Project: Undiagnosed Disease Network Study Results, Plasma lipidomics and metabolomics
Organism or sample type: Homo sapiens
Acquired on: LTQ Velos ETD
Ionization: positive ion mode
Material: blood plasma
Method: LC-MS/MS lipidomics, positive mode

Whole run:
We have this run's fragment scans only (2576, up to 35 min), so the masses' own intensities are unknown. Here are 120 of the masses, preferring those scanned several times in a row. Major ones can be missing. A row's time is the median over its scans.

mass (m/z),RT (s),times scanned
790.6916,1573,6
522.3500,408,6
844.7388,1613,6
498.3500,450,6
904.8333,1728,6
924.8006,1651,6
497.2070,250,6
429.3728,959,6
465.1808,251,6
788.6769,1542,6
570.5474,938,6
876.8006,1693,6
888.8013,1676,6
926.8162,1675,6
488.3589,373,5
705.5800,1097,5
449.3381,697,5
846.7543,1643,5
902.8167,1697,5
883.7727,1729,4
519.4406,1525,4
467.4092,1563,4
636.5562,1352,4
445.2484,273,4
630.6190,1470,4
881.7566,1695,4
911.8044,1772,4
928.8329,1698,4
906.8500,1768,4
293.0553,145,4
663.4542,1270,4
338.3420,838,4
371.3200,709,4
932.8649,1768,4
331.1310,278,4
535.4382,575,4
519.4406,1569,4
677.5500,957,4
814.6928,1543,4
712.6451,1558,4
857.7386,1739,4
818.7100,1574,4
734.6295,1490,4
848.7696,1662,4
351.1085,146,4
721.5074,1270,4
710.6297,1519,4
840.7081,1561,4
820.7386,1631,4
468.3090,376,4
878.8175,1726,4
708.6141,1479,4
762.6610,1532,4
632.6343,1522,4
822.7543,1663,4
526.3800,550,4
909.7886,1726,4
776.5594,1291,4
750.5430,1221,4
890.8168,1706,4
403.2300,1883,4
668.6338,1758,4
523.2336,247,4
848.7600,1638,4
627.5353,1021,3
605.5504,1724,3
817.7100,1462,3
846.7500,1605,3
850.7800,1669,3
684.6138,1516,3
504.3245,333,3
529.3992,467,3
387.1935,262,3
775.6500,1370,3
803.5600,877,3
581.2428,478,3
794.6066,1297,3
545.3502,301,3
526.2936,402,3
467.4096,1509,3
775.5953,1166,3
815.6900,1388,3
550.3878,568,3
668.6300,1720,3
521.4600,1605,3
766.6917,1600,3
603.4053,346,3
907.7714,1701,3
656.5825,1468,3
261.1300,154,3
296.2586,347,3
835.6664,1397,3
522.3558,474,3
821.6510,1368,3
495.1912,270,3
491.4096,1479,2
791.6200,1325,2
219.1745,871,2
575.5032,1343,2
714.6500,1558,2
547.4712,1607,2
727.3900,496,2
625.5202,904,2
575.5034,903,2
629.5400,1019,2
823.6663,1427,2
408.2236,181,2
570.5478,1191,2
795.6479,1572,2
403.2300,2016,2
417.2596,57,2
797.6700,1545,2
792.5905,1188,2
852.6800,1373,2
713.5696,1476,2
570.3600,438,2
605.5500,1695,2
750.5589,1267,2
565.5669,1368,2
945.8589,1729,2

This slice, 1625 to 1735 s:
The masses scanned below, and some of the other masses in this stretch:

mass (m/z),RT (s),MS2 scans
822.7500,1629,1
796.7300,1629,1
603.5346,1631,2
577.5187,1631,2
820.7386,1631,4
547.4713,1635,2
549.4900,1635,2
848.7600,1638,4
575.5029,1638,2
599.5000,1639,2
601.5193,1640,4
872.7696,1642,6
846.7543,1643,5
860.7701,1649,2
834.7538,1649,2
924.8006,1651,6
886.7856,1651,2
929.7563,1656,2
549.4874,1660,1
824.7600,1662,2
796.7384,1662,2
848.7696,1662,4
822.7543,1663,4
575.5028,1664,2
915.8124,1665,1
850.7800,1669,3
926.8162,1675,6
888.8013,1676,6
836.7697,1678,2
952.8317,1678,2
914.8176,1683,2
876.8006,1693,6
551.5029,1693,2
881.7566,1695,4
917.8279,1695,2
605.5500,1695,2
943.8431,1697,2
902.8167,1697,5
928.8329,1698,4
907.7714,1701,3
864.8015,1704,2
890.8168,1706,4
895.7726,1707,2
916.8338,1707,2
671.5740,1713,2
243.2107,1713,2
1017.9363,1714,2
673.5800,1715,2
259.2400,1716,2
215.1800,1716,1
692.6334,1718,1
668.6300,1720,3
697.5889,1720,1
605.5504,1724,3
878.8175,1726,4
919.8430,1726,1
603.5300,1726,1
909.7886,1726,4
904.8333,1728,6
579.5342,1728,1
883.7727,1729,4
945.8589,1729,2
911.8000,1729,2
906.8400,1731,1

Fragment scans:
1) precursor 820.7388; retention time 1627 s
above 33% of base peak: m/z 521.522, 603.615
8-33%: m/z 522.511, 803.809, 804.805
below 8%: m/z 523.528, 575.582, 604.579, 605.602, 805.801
Ion formula C51H98NO6+; adduct and structure open. This scan alone may not settle the call. Much of the strong signal is not assigned to this ion.

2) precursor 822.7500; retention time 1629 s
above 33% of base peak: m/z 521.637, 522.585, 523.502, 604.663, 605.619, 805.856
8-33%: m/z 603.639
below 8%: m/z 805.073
Ion formula probably C51H100NO6+. This scan alone may not settle the call.

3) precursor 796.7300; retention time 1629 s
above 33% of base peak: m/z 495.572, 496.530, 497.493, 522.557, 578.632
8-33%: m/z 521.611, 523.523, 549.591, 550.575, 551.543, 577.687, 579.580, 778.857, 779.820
Ion formula probably C49H96NO6+. What was isolated is the M+2 isotope of that ion.

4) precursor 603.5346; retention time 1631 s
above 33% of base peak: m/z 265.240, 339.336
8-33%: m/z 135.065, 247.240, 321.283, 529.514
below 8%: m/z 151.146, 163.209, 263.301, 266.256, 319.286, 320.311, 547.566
Ion formula C39H71O4+; adduct and structure open. This scan alone may not settle the call.

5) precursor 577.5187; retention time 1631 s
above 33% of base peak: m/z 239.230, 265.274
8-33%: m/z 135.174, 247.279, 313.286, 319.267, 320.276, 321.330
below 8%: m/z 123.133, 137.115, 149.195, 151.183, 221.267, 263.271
Ion formula C37H69O4+; adduct and structure open. This scan alone may not settle the call.

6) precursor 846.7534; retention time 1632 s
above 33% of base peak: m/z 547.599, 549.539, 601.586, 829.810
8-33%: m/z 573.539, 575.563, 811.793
Ion formula C53H100NO6+; adduct and structure open. This scan alone may not settle the call.

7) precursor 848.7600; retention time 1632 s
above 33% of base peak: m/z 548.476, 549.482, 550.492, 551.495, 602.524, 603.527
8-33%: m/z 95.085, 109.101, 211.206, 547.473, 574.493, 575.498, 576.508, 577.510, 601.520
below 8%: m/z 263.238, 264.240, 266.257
Ion formula probably C53H100NO6+. What was isolated is the M+2 isotope of that ion.

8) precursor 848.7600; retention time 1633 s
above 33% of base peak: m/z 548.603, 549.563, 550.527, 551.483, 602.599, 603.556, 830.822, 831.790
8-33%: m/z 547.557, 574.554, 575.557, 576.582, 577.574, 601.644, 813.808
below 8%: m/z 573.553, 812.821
Ion formula probably C53H100NO6+. What was isolated is the M+2 isotope of that ion.

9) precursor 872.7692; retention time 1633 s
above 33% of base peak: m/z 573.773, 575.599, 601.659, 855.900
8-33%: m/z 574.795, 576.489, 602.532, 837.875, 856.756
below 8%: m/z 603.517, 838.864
Ion formula probably C55H102NO6+.

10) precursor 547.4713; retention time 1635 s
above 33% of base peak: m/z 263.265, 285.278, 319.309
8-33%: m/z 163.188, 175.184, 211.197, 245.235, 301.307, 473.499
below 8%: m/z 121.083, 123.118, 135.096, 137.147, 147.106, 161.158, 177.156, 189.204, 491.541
Ion formula C35H63O4+; adduct and structure open. This scan alone may not settle the call.

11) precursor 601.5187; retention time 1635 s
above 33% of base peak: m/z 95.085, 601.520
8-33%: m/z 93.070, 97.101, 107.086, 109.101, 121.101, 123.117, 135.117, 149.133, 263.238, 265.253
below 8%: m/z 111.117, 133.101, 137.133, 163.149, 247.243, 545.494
Ion formula probably C39H69O4+. Estimated probability 0.85.
Peak assignments: 93.070 C7H9+; 95.085 C7H11+; 97.101 C7H13+; 107.086 C8H11+; 109.101 C8H13+; 111.117 C8H15+; 121.101 C9H13+; 123.117 C9H15+; 133.101 C10H13+; 135.117 C10H15+; 137.133 C10H17+; 149.133 C11H17+; 163.149 C12H19+; 247.243 C18H31+; 263.238 C18H31O+; 265.253 C18H33O+; 545.494 C36H65O3+; 601.520 C39H69O4+ (precursor)

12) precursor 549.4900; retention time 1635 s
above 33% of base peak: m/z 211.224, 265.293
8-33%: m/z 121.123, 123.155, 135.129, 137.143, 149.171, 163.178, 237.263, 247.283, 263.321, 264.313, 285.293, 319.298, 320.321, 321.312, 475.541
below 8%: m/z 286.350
Ion formula C35H65O4+; adduct and structure open. This scan alone may not settle the call.

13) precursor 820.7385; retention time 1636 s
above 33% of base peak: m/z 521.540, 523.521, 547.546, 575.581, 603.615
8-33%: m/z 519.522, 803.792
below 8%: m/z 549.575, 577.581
Ion formula C51H98NO6+; adduct and structure open. This scan alone may not settle the call.

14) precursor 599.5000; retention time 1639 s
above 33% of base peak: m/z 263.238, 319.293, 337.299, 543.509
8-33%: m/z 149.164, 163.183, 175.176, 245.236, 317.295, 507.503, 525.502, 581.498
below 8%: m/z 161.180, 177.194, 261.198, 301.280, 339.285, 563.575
Ion formula probably C39H67O4+. This scan alone may not settle the call.

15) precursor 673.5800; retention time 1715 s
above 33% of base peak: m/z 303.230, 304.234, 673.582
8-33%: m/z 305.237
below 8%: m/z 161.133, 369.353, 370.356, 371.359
A weak lead: CE 18:2, C45H76O2, [M+Na]+. What was isolated is the M+2 isotope of that ion. Estimated probability 0.51.

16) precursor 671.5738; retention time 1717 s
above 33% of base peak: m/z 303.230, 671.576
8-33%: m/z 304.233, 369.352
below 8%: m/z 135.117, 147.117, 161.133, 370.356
A weak lead: CE 18:2, C45H76O2, [M+Na]+. Estimated probability 0.57.
Peak assignments: 147.117 C11H15+; 161.133 C12H17+; 303.230 C18H32NaO2+; 369.352 C27H45+; 671.576 C45H76NaO2+ (precursor)

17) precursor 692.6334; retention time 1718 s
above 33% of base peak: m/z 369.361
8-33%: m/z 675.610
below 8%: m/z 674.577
Ion formula probably C47H82NO2+. Estimated probability 0.78.
Peak assignments: 675.610 C47H79O2+

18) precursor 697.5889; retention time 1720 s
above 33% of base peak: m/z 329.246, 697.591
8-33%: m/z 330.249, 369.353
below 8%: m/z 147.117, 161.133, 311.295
Ion C47H78NaO2+, likely [M+Na]+ of C47H78O2; structure open. Estimated probability 0.94.
Peak assignments: 147.117 C11H15+; 161.133 C12H17+; 311.295 C20H39O2+; 329.246 C20H34NaO2+; 369.353 C27H45+; 697.591 C47H78NaO2+ (precursor)

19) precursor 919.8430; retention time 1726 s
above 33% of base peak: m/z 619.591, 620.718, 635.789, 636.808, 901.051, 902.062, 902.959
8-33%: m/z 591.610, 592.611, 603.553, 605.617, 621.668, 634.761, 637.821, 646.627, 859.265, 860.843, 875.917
Ion formula probably C57H111N2O6+. This ion alone may not settle the call.

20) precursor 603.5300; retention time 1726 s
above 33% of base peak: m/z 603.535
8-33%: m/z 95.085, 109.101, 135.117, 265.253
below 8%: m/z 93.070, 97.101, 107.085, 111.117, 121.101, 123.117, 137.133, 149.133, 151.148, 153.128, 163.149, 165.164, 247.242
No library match. Formula: undetermined. Low-mass fragments fit 165.164 C12H21+, 163.149 C12H19+, 153.128 C10H17O+, 151.148 C11H19+, 149.133 C11H17+, 137.133 C10H17+, 135.117 C10H15+, 123.117 C9H15+, 121.101 C9H13+, 111.117 C8H15+, 109.101 C8H13+, 107.085 C8H11+, 97.101 C7H13+, 95.085 C7H11+, 93.070 C7H9+.

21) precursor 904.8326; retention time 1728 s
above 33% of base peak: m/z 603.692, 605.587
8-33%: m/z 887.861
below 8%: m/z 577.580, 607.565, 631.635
Ion formula probably C57H110NO6+.
Peak assignments: 605.587 C40H77O3+

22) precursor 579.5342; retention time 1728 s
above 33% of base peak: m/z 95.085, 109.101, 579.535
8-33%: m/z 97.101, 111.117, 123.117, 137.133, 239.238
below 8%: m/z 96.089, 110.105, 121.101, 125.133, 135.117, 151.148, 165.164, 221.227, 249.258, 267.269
Ion formula probably C37H71O4+.
Peak assignments: 95.085 C7H11+; 97.101 C7H13+; 109.101 C8H13+; 111.117 C8H15+; 121.101 C9H13+; 123.117 C9H15+; 125.133 C9H17+; 135.117 C10H15+; 137.133 C10H17+; 151.148 C11H19+; 165.164 C12H21+; 221.227 C16H29+; 239.238 C16H31O+; 249.258 C18H33+; 267.269 C18H35O+; 579.535 C37H71O4+ (precursor)

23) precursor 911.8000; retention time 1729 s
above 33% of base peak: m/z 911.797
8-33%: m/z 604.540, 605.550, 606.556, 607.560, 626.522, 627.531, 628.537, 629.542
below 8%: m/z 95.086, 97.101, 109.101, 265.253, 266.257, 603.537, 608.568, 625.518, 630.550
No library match. Formula: undetermined. Low-mass fragments fit 109.101 C8H13+, 97.101 C7H13+, 95.086 C7H11+.

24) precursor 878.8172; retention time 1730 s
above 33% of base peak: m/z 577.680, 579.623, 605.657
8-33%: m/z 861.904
Ion formula C55H108NO6+; adduct and structure open. This scan alone may not settle the call.

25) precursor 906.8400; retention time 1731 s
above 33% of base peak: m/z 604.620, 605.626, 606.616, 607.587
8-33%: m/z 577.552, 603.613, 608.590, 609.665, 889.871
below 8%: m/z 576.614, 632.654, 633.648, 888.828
Ion formula C57H110NO6+; adduct and structure open. What was isolated is the M+2 isotope of that ion.

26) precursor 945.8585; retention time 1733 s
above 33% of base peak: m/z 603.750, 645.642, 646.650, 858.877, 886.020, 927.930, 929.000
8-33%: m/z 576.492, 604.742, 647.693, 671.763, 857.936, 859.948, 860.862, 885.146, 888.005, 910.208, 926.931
Ion formula probably C59H113N2O6+. This ion alone may not settle the call.

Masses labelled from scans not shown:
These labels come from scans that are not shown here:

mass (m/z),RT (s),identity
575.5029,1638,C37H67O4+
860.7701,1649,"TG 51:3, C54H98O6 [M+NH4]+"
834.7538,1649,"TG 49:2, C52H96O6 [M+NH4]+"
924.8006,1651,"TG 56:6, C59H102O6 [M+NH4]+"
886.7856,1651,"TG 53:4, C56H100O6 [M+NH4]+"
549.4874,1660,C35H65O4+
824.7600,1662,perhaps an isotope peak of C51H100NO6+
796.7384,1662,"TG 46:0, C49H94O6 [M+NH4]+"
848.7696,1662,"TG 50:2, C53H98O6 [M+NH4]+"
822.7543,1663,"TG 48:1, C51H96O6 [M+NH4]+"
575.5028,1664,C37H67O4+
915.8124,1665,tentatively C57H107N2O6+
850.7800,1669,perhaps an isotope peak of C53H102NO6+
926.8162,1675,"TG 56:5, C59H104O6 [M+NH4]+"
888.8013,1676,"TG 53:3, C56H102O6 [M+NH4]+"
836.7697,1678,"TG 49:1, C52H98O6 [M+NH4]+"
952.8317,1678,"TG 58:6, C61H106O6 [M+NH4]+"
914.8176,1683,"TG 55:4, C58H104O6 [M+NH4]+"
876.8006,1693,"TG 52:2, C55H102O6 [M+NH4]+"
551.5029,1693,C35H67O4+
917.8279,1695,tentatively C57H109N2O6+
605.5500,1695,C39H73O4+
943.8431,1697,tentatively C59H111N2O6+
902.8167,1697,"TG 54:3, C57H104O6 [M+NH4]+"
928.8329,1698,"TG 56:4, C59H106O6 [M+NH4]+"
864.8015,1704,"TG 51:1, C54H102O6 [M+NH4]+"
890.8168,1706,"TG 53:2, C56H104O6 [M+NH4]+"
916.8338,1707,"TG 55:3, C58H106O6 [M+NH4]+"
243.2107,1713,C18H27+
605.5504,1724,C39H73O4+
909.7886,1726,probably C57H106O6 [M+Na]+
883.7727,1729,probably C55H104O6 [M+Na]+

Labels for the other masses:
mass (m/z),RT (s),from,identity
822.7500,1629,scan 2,tentatively C51H100NO6+
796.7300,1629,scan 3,perhaps an isotope peak of C49H96NO6+
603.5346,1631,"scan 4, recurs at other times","probably C39H71O4+ (perhaps background, or a peak's tail)"
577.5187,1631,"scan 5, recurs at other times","probably C37H69O4+ (perhaps background, or a peak's tail)"
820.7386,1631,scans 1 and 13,probably C51H98NO6+ (the spectrum may be mixed)
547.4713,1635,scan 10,probably C35H63O4+
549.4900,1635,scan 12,probably C35H65O4+
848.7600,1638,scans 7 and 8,perhaps an isotope peak of C53H100NO6+
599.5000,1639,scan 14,tentatively C39H67O4+
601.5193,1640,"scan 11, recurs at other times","tentatively C39H69O4+ (perhaps background, or a peak's tail)"
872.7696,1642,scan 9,tentatively C55H102NO6+
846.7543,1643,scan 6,probably C53H100NO6+
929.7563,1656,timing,probably [M+Na]+ of the molecule that gives 924.8006 (TG 56:6)
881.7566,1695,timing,probably [M+Na]+ of the molecule that gives 876.8006 (TG 52:2)
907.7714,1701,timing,probably [M+Na]+ of the molecule that gives 902.8167 (TG 54:3)
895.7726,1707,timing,probably [M+Na]+ of the molecule that gives 890.8168 (TG 53:2)
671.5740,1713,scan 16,"tentatively CE 18:2, C45H76O2 [M+Na]+"
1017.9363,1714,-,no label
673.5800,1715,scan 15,perhaps an isotope peak of C45H76NaO2+
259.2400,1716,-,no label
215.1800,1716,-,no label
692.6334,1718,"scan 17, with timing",probably [M+NH4]+ of the molecule that gives 697.5889 (C47H78O2)
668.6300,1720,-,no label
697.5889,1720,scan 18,probably C47H78O2 [M+Na]+
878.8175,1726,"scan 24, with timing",probably [M+NH4]+ of the molecule that gives 883.7727 (C55H104O6)
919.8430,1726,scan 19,tentatively C57H111N2O6+
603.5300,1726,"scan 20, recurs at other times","no label (perhaps background, or a peak's tail)"
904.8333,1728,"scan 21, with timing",probably [M+NH4]+ of the molecule that gives 909.7886 (C57H106O6)
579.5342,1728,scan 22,tentatively C37H71O4+
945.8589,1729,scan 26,tentatively C59H113N2O6+
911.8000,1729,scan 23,no label
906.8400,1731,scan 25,perhaps an isotope peak of C57H110NO6+

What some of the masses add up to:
- At 1651 s, 2 masses probably come from one molecule, TG 56:6 (C59H102O6): 924.8006 [M+NH4]+ and 929.7563 [M+Na]+.
- At 1693 s, 2 masses probably come from one molecule, TG 52:2 (C55H102O6): 876.8006 [M+NH4]+ and 881.7566 [M+Na]+.
- At 1697 s, 2 masses probably come from one molecule, TG 54:3 (C57H104O6): 902.8167 [M+NH4]+ and 907.7714 [M+Na]+.
- At 1706 s, 2 masses probably come from one molecule, TG 53:2 (C56H104O6): 890.8168 [M+NH4]+ and 895.7726 [M+Na]+.
- At 1720 s, 2 masses probably come from one molecule, C47H78O2: 697.5889 [M+Na]+ and 692.6334 [M+NH4]+.
- At 1726 s, 2 masses probably come from one molecule, C57H106O6: 909.7886 [M+Na]+ and 904.8333 [M+NH4]+.
- At 1729 s, 2 masses probably come from one molecule, C55H104O6: 883.7727 [M+Na]+ and 878.8175 [M+NH4]+.